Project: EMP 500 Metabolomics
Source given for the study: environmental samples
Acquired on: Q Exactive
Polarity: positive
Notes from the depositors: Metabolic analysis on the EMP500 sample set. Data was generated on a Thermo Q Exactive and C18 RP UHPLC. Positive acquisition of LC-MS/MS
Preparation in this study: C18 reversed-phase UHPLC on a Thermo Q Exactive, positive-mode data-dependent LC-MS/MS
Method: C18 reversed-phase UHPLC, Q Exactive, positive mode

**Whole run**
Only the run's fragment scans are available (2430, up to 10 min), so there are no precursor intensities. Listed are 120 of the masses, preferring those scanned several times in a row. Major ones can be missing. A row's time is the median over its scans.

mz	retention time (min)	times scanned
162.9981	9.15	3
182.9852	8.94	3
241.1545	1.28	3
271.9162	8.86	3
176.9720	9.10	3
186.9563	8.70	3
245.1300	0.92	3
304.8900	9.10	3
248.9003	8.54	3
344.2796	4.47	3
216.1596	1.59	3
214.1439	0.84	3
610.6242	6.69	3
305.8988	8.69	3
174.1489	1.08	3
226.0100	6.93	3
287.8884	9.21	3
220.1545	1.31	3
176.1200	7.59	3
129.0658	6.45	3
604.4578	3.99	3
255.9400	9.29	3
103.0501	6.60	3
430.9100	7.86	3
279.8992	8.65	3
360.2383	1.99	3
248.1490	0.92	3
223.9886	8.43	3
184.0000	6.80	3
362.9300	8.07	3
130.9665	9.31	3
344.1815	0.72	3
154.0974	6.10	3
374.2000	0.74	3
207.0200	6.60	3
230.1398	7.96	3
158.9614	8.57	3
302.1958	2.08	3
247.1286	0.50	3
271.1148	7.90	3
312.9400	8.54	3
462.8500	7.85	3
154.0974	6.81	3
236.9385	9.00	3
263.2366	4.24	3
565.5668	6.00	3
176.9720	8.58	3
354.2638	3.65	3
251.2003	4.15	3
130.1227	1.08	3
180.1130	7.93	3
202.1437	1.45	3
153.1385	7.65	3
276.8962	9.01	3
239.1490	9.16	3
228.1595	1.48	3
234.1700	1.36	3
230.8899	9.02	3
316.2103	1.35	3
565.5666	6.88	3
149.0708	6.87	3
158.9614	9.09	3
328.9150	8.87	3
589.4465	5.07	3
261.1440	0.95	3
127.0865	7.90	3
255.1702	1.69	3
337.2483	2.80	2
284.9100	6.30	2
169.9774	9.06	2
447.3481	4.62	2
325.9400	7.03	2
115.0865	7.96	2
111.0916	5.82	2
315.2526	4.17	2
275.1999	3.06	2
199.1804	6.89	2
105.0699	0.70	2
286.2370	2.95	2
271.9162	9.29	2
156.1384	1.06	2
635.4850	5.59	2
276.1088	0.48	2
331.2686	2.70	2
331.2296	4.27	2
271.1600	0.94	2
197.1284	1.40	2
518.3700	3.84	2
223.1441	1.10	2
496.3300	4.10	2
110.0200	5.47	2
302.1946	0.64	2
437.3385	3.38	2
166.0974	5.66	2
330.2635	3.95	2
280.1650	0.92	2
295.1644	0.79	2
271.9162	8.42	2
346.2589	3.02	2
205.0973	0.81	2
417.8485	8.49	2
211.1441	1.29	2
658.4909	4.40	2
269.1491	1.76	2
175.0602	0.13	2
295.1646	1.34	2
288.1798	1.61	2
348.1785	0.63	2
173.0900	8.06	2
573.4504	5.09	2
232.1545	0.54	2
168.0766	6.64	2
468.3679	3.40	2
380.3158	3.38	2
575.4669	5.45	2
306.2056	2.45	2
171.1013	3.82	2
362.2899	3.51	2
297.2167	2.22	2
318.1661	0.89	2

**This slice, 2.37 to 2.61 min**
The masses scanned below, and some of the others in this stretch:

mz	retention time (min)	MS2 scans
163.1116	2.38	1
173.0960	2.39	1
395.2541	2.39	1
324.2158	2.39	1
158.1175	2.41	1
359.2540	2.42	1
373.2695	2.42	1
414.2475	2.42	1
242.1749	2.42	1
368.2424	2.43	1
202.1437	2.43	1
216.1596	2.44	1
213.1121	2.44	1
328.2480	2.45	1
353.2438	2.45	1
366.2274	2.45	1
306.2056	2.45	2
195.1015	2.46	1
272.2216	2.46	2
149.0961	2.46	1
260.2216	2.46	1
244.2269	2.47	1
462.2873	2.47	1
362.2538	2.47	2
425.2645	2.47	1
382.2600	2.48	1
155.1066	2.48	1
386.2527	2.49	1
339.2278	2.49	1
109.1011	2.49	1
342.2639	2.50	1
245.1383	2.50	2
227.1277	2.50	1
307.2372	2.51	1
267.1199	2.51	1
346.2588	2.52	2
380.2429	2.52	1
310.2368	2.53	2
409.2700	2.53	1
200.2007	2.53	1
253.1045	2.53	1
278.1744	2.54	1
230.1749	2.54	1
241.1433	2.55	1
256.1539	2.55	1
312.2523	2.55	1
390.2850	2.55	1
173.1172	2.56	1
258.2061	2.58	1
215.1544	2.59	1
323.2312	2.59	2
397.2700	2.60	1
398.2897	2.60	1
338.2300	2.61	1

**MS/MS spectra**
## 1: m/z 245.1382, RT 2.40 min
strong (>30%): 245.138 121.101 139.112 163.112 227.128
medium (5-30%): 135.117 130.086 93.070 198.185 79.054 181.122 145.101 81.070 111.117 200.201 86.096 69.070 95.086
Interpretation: Ion C12H21O5+; neutral C12H20O5, RDBE 3; structure open.
Peaks: 69.070 C5H9+ (loss of C7H12O5) | 79.054 C6H7+ (loss of C6H14O5) | 81.070 C6H9+ (loss of C6H12O5) | 93.070 C7H9+ (loss of C5H12O5) | 95.086 C7H11+ (loss of C5H10O5) | 111.117 C8H15+ (loss of C4H6O5) | 135.117 C10H15+ (loss of C2H6O5) | 139.112 C9H15O+ (loss of C3H6O4) | 145.101 C11H13+ | 163.112 C11H15O+ | 181.122 C11H17O2+ (loss of CH2O2 + H2O) | 227.128 C12H19O4+ (loss of H2O) | 245.138 precursor

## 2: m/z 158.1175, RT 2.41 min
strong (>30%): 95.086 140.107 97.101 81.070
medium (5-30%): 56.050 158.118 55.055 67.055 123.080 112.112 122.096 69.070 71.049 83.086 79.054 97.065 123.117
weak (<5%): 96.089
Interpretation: Ion formula C8H16NO2+; adduct and structure open.
Peaks: 55.055 C4H7+ (loss of C4H9NO2) | 56.050 C3H6N+ (loss of C5H10O2) | 67.055 C5H7+ (loss of C3H9NO2) | 69.070 C5H9+ (loss of C3H7NO2) | 71.049 C4H7O+ (loss of C4H9NO) | 79.054 C6H7+ | 81.070 C6H9+ (loss of C2H7NO2) | 83.086 C6H11+ (loss of C2H5NO2) | 95.086 C7H11+ (loss of CH5NO2) | 97.065 C6H9O+ (loss of C2H7NO) | 97.101 C7H13+ (loss of CH3NO2) | 112.112 C7H14N+ (loss of CH2O2) | 122.096 C8H12N+ (loss of 2 H2O) | 123.080 C8H11O+ (loss of H2O + NH3) | 140.107 C8H14NO+ (loss of H2O) | 158.118 precursor

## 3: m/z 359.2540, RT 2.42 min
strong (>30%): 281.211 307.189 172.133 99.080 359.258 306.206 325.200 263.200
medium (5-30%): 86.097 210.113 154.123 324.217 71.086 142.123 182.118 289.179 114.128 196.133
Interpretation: Tentative composition C18H35N2O5+.
Peaks: 71.086 C5H11+ | 86.097 C5H12N+ | 99.080 C6H11O+ | 114.128 C7H16N+ | 142.123 C8H16NO+ | 154.123 C9H16NO+ | 172.133 C9H18NO2+ (loss of C9H17NO3) | 182.118 C10H16NO2+ (loss of C8H19NO3) | 196.133 C11H18NO2+ (loss of C7H17NO3) | 263.200 C17H27O2+ | 281.211 C17H29O3+ (loss of CH6N2O2) | 306.206 C18H28NO3+ (loss of 2 H2O + NH3) | 324.217 C18H30NO4+ (loss of H2O + NH3) | 359.258 precursor

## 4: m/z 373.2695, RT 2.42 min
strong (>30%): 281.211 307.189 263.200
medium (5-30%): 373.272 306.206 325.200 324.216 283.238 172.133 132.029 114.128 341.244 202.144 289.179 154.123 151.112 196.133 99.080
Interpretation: Neutral losses: CH4O to 341.244. By mass alone: 114.128 C7H16N+. Formula candidates: C19H37N2O5+, score 0.27. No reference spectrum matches.

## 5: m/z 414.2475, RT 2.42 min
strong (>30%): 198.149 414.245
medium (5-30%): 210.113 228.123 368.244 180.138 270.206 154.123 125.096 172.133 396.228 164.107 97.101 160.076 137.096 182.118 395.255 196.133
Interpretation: Neutral losses: CH2O2 to 368.244. Formula candidates: C21H36NO7+, score 0.86. Under C21H36NO7+: peaks explained: 368.244 C20H34NO5+, 270.206 C15H28NO3+, 228.123 C11H18NO4+, 210.113 C11H16NO3+, 198.149 C11H20NO2+, 196.133 C11H18NO2+, 182.118 C10H16NO2+, 180.138 C11H18NO+, 172.133 C9H18NO2+, 164.107 C10H14NO+, 160.076 C10H10NO+, 154.123 C9H16NO+, 137.096 C9H13O+, 125.096 C8H13O+, 97.101 C7H13+. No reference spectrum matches.

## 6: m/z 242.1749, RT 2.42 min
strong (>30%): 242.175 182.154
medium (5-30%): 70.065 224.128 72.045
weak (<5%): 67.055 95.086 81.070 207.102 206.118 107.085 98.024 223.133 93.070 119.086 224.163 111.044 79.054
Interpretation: Ion formula C13H24NO3+; adduct and structure open.
Peaks: 67.055 C5H7+ (loss of C8H17NO3) | 70.065 C4H8N+ (loss of C9H16O3) | 72.045 C3H6NO+ (loss of C10H18O2) | 79.054 C6H7+ (loss of C7H17NO3) | 81.070 C6H9+ (loss of C7H15NO3) | 93.070 C7H9+ (loss of C6H15NO3) | 95.086 C7H11+ (loss of C6H13NO3) | 98.024 C4H4NO2+ (loss of C9H20O) | 107.085 C8H11+ (loss of C5H13NO3) | 111.044 C6H7O2+ (loss of C7H17NO) | 119.086 C9H11+ | 182.154 C11H20NO+ (loss of C2H4O2) | 242.175 precursor

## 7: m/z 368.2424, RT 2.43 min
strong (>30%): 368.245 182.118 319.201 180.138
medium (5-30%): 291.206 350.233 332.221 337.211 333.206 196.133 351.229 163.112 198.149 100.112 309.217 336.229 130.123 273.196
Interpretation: Ion formula C20H34NO5+; adduct and structure open.
Peaks: 100.112 C6H14N+ | 130.123 C7H16NO+ | 163.112 C11H15O+ | 180.138 C11H18NO+ (loss of C9H16O4) | 182.118 C10H16NO2+ (loss of C10H18O3) | 196.133 C11H18NO2+ (loss of C9H16O3) | 198.149 C11H20NO2+ (loss of C9H14O3) | 332.221 C20H30NO3+ (loss of 2 H2O) | 333.206 C20H29O4+ (loss of H2O + NH3) | 350.233 C20H32NO4+ (loss of H2O) | 368.245 precursor

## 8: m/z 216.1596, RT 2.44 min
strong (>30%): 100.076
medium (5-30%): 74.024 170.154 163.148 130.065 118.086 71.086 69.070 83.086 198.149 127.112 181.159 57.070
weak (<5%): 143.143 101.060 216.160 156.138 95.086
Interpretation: Likely formula C11H21NO3 ([M+H]+, ion C11H22NO3+).
Peaks: 57.070 C4H9+ (loss of C7H13NO3) | 69.070 C5H9+ (loss of C6H13NO3) | 71.086 C5H11+ (loss of C6H11NO3) | 74.024 C2H4NO2+ (loss of C9H18O) | 83.086 C6H11+ (loss of C5H11NO3) | 100.076 C5H10NO+ (loss of C6H12O2) | 101.060 C5H9O2+ (loss of C6H13NO) | 118.086 C5H12NO2+ (loss of C6H10O) | 127.112 C8H15O+ (loss of C3H7NO2) | 143.143 C9H19O+ (loss of C2H3NO2) | 156.138 C9H18NO+ (loss of C2H4O2) | 170.154 C10H20NO+ (loss of CH2O2) | 198.149 C11H20NO2+ (loss of H2O) | 216.160 precursor

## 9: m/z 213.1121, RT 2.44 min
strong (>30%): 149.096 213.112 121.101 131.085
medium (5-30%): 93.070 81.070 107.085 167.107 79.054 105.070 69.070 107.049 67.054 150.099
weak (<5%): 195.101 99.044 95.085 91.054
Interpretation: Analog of FA 12:2;O2; mass difference -16.0313, -CH4. 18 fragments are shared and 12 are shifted. Likely C11H16O4, observed as [M+H]+. Treat the relationship as a lead only.
Peaks: 67.054 C5H7+ (loss of C6H10O4) | 69.070 C5H9+ (loss of C6H8O4) | 79.054 C6H7+ (loss of C5H10O4) | 81.070 C6H9+ (loss of C5H8O4) | 91.054 C7H7+ (loss of C4H10O4) | 93.070 C7H9+ (loss of C4H8O4) | 95.085 C7H11+ (loss of C4H6O4) | 105.070 C8H9+ (loss of C3H8O4) | 107.049 C7H7O+ (loss of C4H10O3) | 107.085 C8H11+ (loss of C3H6O4) | 131.085 C10H11+ | 149.096 C10H13O+ (loss of CH2O2 + H2O) | 167.107 C10H15O2+ (loss of CH2O2) | 213.112 precursor

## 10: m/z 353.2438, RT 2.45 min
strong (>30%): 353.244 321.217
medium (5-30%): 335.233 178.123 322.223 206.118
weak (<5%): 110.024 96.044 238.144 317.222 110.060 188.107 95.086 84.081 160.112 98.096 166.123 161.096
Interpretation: Tentative composition C19H33N2O4+.
Peaks: 96.044 C5H6NO+ | 110.024 C5H4NO2+ | 110.060 C6H8NO+ | 178.123 C11H16NO+ (loss of C8H17NO3) | 188.107 C12H14NO+ | 206.118 C12H16NO2+ (loss of C7H17NO2) | 238.144 C13H20NO3+ (loss of C6H13NO) | 317.222 C19H29N2O2+ (loss of 2 H2O) | 321.217 C18H29N2O3+ (loss of CH4O) | 335.233 C19H31N2O3+ (loss of H2O) | 353.244 precursor

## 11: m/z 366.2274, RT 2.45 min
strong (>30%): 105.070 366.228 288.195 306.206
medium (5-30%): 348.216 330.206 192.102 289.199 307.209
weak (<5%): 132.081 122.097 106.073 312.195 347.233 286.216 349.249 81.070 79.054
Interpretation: Tentative composition C20H32NO5+.
Peaks: 105.070 C8H9+ | 122.097 C8H12N+ | 132.081 C9H10N+ | 192.102 C11H14NO2+ (loss of C9H18O3) | 288.195 C18H26NO2+ (loss of C2H6O3) | 306.206 C18H28NO3+ (loss of C2H4O2) | 330.206 C20H28NO3+ (loss of 2 H2O) | 348.216 C20H30NO4+ (loss of H2O) | 366.228 precursor

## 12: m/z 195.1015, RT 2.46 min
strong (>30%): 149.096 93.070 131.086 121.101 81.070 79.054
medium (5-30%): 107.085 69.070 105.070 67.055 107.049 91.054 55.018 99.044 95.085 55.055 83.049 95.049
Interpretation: Comes out with scan 9, and together they fit one molecule, C11H16O4, as [M+H]+ there and [M+H-H2O]+ here. So this ion is probably C11H15O3+.
Peaks: 55.018 C3H3O+ (loss of C8H12O2) | 55.055 C4H7+ (loss of C7H8O3) | 67.055 C5H7+ (loss of C6H8O3) | 69.070 C5H9+ (loss of C6H6O3) | 79.054 C6H7+ (loss of C5H8O3) | 81.070 C6H9+ (loss of C5H6O3) | 83.049 C5H7O+ (loss of C6H8O2) | 91.054 C7H7+ (loss of C4H8O3) | 93.070 C7H9+ (loss of C4H6O3) | 95.049 C6H7O+ (loss of C5H8O2) | 95.085 C7H11+ (loss of C4H4O3) | 99.044 C5H7O2+ (loss of C6H8O) | 105.070 C8H9+ (loss of C3H6O3) | 107.049 C7H7O+ (loss of C4H8O2) | 107.085 C8H11+ (loss of C3H4O3) | 131.086 C10H11+ (loss of CH2O2 + H2O) | 149.096 C10H13O+ (loss of CH2O2)

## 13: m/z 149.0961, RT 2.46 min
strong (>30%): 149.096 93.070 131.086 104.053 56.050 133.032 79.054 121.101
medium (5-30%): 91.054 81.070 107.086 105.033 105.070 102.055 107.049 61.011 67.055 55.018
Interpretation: Ion formula C10H13O+; adduct and structure open.
Peaks: 55.018 C3H3O+ (loss of C7H10) | 67.055 C5H7+ (loss of C5H6O) | 79.054 C6H7+ (loss of C4H6O) | 81.070 C6H9+ (loss of C4H4O) | 91.054 C7H7+ (loss of C3H6O) | 93.070 C7H9+ (loss of C3H4O) | 105.033 C7H5O+ (loss of C3H8) | 105.070 C8H9+ (loss of C2H4O) | 107.049 C7H7O+ (loss of C3H6) | 107.086 C8H11+ (loss of C2H2O) | 131.086 C10H11+ (loss of H2O) | 149.096 precursor

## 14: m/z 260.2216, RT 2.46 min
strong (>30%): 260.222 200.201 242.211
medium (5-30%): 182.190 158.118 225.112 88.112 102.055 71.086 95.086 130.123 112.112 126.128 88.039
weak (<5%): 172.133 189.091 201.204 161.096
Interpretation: Likely formula C14H29NO3 ([M+H]+, ion C14H30NO3+).
Peaks: 71.086 C5H11+ (loss of C9H19NO3) | 88.039 C3H6NO2+ (loss of C11H24O) | 88.112 C5H14N+ (loss of C9H16O3) | 95.086 C7H11+ | 102.055 C4H8NO2+ (loss of C10H22O) | 112.112 C7H14N+ (loss of C7H16O3) | 126.128 C8H16N+ (loss of C6H14O3) | 130.123 C7H16NO+ (loss of C7H14O2) | 158.118 C8H16NO2+ (loss of C6H14O) | 172.133 C9H18NO2+ (loss of C5H12O) | 182.190 C12H24N+ (loss of C2H6O3) | 200.201 C12H26NO+ (loss of C2H4O2) | 242.211 C14H28NO2+ (loss of H2O) | 260.222 precursor

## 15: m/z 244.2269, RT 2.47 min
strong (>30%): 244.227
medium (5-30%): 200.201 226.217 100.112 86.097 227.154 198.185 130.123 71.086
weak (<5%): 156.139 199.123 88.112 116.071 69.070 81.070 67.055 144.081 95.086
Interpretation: Likely formula C14H29NO2 ([M+H]+, ion C14H30NO2+).
Structure candidates for C14H29NO2 [M+H]+, most likely first: 3-hydroxynonanoyl amylamine, CCCCCCC(O)CC(=O)NCCCCC (16%) | something else (84%)
Peaks: 67.055 C5H7+ | 69.070 C5H9+ (loss of C9H21NO2) | 71.086 C5H11+ (loss of C9H19NO2) | 81.070 C6H9+ | 86.097 C5H12N+ (loss of C9H18O2) | 88.112 C5H14N+ (loss of C9H16O2) | 95.086 C7H11+ | 100.112 C6H14N+ (loss of C8H16O2) | 116.071 C5H10NO2+ (loss of C9H20) | 130.123 C7H16NO+ (loss of C7H14O) | 156.139 C9H18NO+ (loss of C5H12O) | 198.185 C12H24NO+ (loss of C2H6O) | 200.201 C12H26NO+ (loss of C2H4O) | 226.217 C14H28NO+ (loss of H2O) | 244.227 precursor

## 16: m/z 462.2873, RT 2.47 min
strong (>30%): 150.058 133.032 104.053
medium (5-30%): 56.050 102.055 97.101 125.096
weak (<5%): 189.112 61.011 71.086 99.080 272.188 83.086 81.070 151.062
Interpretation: Tentative composition C23H44NO6S+.
Peaks: 56.050 C3H6N+ | 97.101 C7H13+ | 102.055 C4H8NO2+ | 104.053 C4H10NS+ | 125.096 C8H13O+ | 133.032 C5H9O2S+ | 150.058 C5H12NO2S+ | 189.112 C9H17O4+

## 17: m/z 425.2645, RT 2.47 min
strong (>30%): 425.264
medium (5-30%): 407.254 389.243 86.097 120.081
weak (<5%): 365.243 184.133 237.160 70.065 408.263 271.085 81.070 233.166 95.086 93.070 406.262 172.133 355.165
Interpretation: Tentative composition C22H37N2O6+.
Peaks: 70.065 C4H8N+ | 81.070 C6H9+ | 86.097 C5H12N+ | 93.070 C7H9+ | 95.086 C7H11+ | 120.081 C8H10N+ | 172.133 C9H18NO2+ | 184.133 C10H18NO2+ | 233.166 C14H21N2O+ (loss of C8H16O5) | 237.160 C13H21N2O2+ (loss of C9H16O4) | 365.243 C20H33N2O4+ (loss of C2H4O2) | 389.243 C22H33N2O4+ (loss of 2 H2O) | 407.254 C22H35N2O5+ (loss of H2O) | 408.263 C22H36N2O5+• | 425.264 precursor

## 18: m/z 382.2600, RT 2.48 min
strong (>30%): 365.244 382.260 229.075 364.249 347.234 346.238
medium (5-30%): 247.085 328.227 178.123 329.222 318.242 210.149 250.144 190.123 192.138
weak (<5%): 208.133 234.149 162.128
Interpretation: Neutral losses: H2O to 364.249, 2 H2O to 346.238. Formula: undetermined. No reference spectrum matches.

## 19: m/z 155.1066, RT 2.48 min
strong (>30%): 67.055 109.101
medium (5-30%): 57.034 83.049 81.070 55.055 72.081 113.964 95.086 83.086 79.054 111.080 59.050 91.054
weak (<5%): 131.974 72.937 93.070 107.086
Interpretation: Likely formula C9H14O2 ([M+H]+, ion C9H15O2+).
Peaks: 55.055 C4H7+ (loss of C5H8O2) | 57.034 C3H5O+ (loss of C6H10O) | 59.050 C3H7O+ (loss of C6H8O) | 67.055 C5H7+ (loss of C4H8O2) | 79.054 C6H7+ (loss of C3H8O2) | 81.070 C6H9+ (loss of C3H6O2) | 83.049 C5H7O+ (loss of C4H8O) | 83.086 C6H11+ (loss of C3H4O2) | 91.054 C7H7+ | 93.070 C7H9+ (loss of C2H6O2) | 95.086 C7H11+ (loss of C2H4O2) | 107.086 C8H11+ (loss of CH4O2) | 109.101 C8H13+ (loss of CH2O2) | 111.080 C7H11O+ (loss of C2H4O)

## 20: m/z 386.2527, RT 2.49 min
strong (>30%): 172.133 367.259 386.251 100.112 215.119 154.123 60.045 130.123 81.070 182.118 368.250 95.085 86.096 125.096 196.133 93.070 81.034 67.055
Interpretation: By mass alone: 100.112 C6H14N+, 95.085 C7H11+, 93.070 C7H9+, 86.096 C5H12N+, 81.070 C6H9+, 81.034 C5H5O+, 67.055 C5H7+, 60.045 C2H6NO+. Commonly read as 86.096 (leucine or isoleucine immonium), though other structures fit. Formula: undetermined. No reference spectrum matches.

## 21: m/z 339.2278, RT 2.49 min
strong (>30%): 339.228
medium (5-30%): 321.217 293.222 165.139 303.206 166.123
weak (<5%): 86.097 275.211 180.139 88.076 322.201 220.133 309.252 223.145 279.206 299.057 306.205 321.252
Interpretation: Ion formula C18H31N2O4+; adduct and structure open.
Peaks: 86.097 C5H12N+ | 88.076 C4H10NO+ | 165.139 C10H17N2+ (loss of C8H14O4) | 166.123 C10H16NO+ (loss of C8H15NO3) | 180.139 C11H18NO+ (loss of C7H13NO3) | 220.133 C13H18NO2+ (loss of C5H13NO2) | 223.145 C12H19N2O2+ (loss of C6H12O2) | 275.211 C17H27N2O+ (loss of CH2O2 + H2O) | 279.206 C16H27N2O2+ (loss of C2H4O2) | 293.222 C17H29N2O2+ (loss of CH2O2) | 303.206 C18H27N2O2+ (loss of 2 H2O) | 321.217 C18H29N2O3+ (loss of H2O) | 322.201 C18H28NO4+ (loss of NH3) | 339.228 precursor

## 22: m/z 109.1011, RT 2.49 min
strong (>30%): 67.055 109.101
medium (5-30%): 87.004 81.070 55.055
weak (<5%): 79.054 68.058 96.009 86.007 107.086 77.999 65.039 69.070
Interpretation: Ion formula C8H13+; adduct and structure open.
Peaks: 55.055 C4H7+ (loss of C4H6) | 67.055 C5H7+ (loss of C3H6) | 81.070 C6H9+ (loss of C2H4) | 109.101 precursor

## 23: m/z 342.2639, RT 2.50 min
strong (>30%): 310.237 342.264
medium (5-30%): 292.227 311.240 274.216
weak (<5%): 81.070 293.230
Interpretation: Ion formula C19H36NO4+; adduct and structure open.
Peaks: 274.216 C18H28NO+ | 292.227 C18H30NO2+ | 310.237 C18H32NO3+ (loss of CH4O) | 342.264 precursor

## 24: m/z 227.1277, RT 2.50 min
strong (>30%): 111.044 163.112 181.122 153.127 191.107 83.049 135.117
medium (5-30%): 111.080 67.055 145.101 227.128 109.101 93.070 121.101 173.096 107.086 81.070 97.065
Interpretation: Likely formula C12H18O4 ([M+H]+, ion C12H19O4+).
Peaks: 67.055 C5H7+ (loss of C7H12O4) | 81.070 C6H9+ (loss of C6H10O4) | 83.049 C5H7O+ (loss of C7H12O3) | 93.070 C7H9+ (loss of C5H10O4) | 97.065 C6H9O+ (loss of C6H10O3) | 107.086 C8H11+ (loss of C4H8O4) | 109.101 C8H13+ (loss of C4H6O4) | 111.044 C6H7O2+ (loss of C6H12O2) | 111.080 C7H11O+ (loss of C5H8O3) | 135.117 C10H15+ (loss of C2H4O4) | 145.101 C11H13+ | 153.127 C10H17O+ (loss of C2H2O3) | 163.112 C11H15O+ (loss of CH2O2 + H2O) | 173.096 C12H13O+ (loss of 3 H2O) | 181.122 C11H17O2+ (loss of CH2O2) | 191.107 C12H15O2+ (loss of 2 H2O) | 227.128 precursor

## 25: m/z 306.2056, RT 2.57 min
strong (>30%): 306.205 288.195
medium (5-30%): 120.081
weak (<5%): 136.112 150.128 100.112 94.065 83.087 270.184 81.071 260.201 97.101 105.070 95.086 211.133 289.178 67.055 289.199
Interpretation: Ion formula C18H28NO3+; adduct and structure open.
Peaks: 94.065 C6H8N+ | 95.086 C7H11+ | 97.101 C7H13+ | 100.112 C6H14N+ | 105.070 C8H9+ | 120.081 C8H10N+ (loss of C10H18O3) | 136.112 C9H14N+ (loss of C9H14O3) | 150.128 C10H16N+ (loss of C8H12O3) | 211.133 C12H19O3+ (loss of C6H9N) | 260.201 C17H26NO+ (loss of CH2O2) | 270.184 C18H24NO+ (loss of 2 H2O) | 288.195 C18H26NO2+ (loss of H2O) | 289.178 C18H25O3+ (loss of NH3) | 306.205 precursor

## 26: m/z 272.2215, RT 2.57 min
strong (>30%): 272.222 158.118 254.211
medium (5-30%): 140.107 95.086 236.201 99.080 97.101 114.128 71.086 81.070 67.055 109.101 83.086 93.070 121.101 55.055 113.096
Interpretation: Likely formula C15H29NO3 ([M+H]+, ion C15H30NO3+).
Peaks: 55.055 C4H7+ | 67.055 C5H7+ | 71.086 C5H11+ | 81.070 C6H9+ (loss of C9H21NO3) | 83.086 C6H11+ (loss of C9H19NO3) | 93.070 C7H9+ | 95.086 C7H11+ (loss of C8H19NO3) | 97.101 C7H13+ (loss of C8H17NO3) | 99.080 C6H11O+ (loss of C9H19NO2) | 109.101 C8H13+ (loss of C7H17NO3) | 113.096 C7H13O+ (loss of C8H17NO2) | 114.128 C7H16N+ (loss of C8H14O3) | 140.107 C8H14NO+ (loss of C7H16O2) | 158.118 C8H16NO2+ (loss of C7H14O) | 236.201 C15H26NO+ (loss of 2 H2O) | 254.211 C15H28NO2+ (loss of H2O) | 272.222 precursor

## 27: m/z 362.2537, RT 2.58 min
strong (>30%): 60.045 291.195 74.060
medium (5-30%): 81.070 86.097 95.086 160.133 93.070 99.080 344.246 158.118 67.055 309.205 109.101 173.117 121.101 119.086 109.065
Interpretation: Tentative composition C18H36NO6+.
Peaks: 67.055 C5H7+ | 81.070 C6H9+ | 93.070 C7H9+ | 95.086 C7H11+ | 99.080 C6H11O+ | 109.065 C7H9O+ | 109.101 C8H13+ | 119.086 C9H11+ | 158.118 C8H16NO2+ | 160.133 C8H18NO2+ | 173.117 C9H17O3+ (loss of C9H19NO3) | 291.195 C18H27O3+ | 309.205 C18H29O4+ (loss of 2 H2O + NH3)

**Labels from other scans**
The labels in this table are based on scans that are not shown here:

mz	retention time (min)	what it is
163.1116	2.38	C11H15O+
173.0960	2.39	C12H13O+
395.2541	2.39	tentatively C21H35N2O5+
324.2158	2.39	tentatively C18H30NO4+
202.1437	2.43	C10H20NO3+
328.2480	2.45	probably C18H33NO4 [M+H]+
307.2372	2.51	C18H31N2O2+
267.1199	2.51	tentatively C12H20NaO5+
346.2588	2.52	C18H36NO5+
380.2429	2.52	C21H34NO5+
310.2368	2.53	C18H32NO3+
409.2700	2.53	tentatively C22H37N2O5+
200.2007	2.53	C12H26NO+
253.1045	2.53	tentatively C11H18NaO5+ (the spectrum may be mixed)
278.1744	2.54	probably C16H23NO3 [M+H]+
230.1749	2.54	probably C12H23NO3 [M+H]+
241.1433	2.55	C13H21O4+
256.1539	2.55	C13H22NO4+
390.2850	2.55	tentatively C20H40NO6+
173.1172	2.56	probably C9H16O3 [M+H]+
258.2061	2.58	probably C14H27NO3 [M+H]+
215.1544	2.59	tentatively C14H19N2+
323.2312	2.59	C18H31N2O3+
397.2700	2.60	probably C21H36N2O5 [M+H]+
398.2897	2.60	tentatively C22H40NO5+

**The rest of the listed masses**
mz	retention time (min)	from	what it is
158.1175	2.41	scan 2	C8H16NO2+
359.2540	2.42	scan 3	tentatively C18H35N2O5+
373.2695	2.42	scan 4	unknown
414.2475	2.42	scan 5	unknown
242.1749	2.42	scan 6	C13H24NO3+
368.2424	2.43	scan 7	C20H34NO5+
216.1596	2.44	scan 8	probably C11H21NO3 [M+H]+
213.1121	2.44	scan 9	probably C11H16O4 [M+H]+
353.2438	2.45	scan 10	tentatively C19H33N2O4+
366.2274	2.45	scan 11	tentatively C20H32NO5+
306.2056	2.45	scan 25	C18H28NO3+
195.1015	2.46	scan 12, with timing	probably [M+H-H2O]+ of the molecule that gives 213.1121 (C11H16O4)
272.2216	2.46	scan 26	probably C15H29NO3 [M+H]+
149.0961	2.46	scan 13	C10H13O+
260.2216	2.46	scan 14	probably C14H29NO3 [M+H]+
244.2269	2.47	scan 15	probably C14H29NO2 [M+H]+
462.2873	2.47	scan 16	tentatively C23H44NO6S+
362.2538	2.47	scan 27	tentatively C18H36NO6+
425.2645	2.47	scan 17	tentatively C22H37N2O6+
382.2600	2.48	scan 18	unknown
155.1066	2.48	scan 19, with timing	probably [M+H-H2O]+ of the molecule that gives 173.1172 (C9H16O3)
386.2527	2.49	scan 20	unknown
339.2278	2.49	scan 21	C18H31N2O4+
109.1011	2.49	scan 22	C8H13+
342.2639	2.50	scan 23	C19H36NO4+
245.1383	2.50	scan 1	C12H21O5+
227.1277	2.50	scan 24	probably C12H18O4 [M+H]+
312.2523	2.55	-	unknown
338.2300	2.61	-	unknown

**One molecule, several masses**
- At 2.44 min, 2 masses probably come from one molecule, C11H16O4: 213.1121 [M+H]+ and 195.1015 [M+H-H2O]+.
- At 2.56 min, 2 masses probably come from one molecule, C9H16O3: 173.1172 [M+H]+ and 155.1066 [M+H-H2O]+.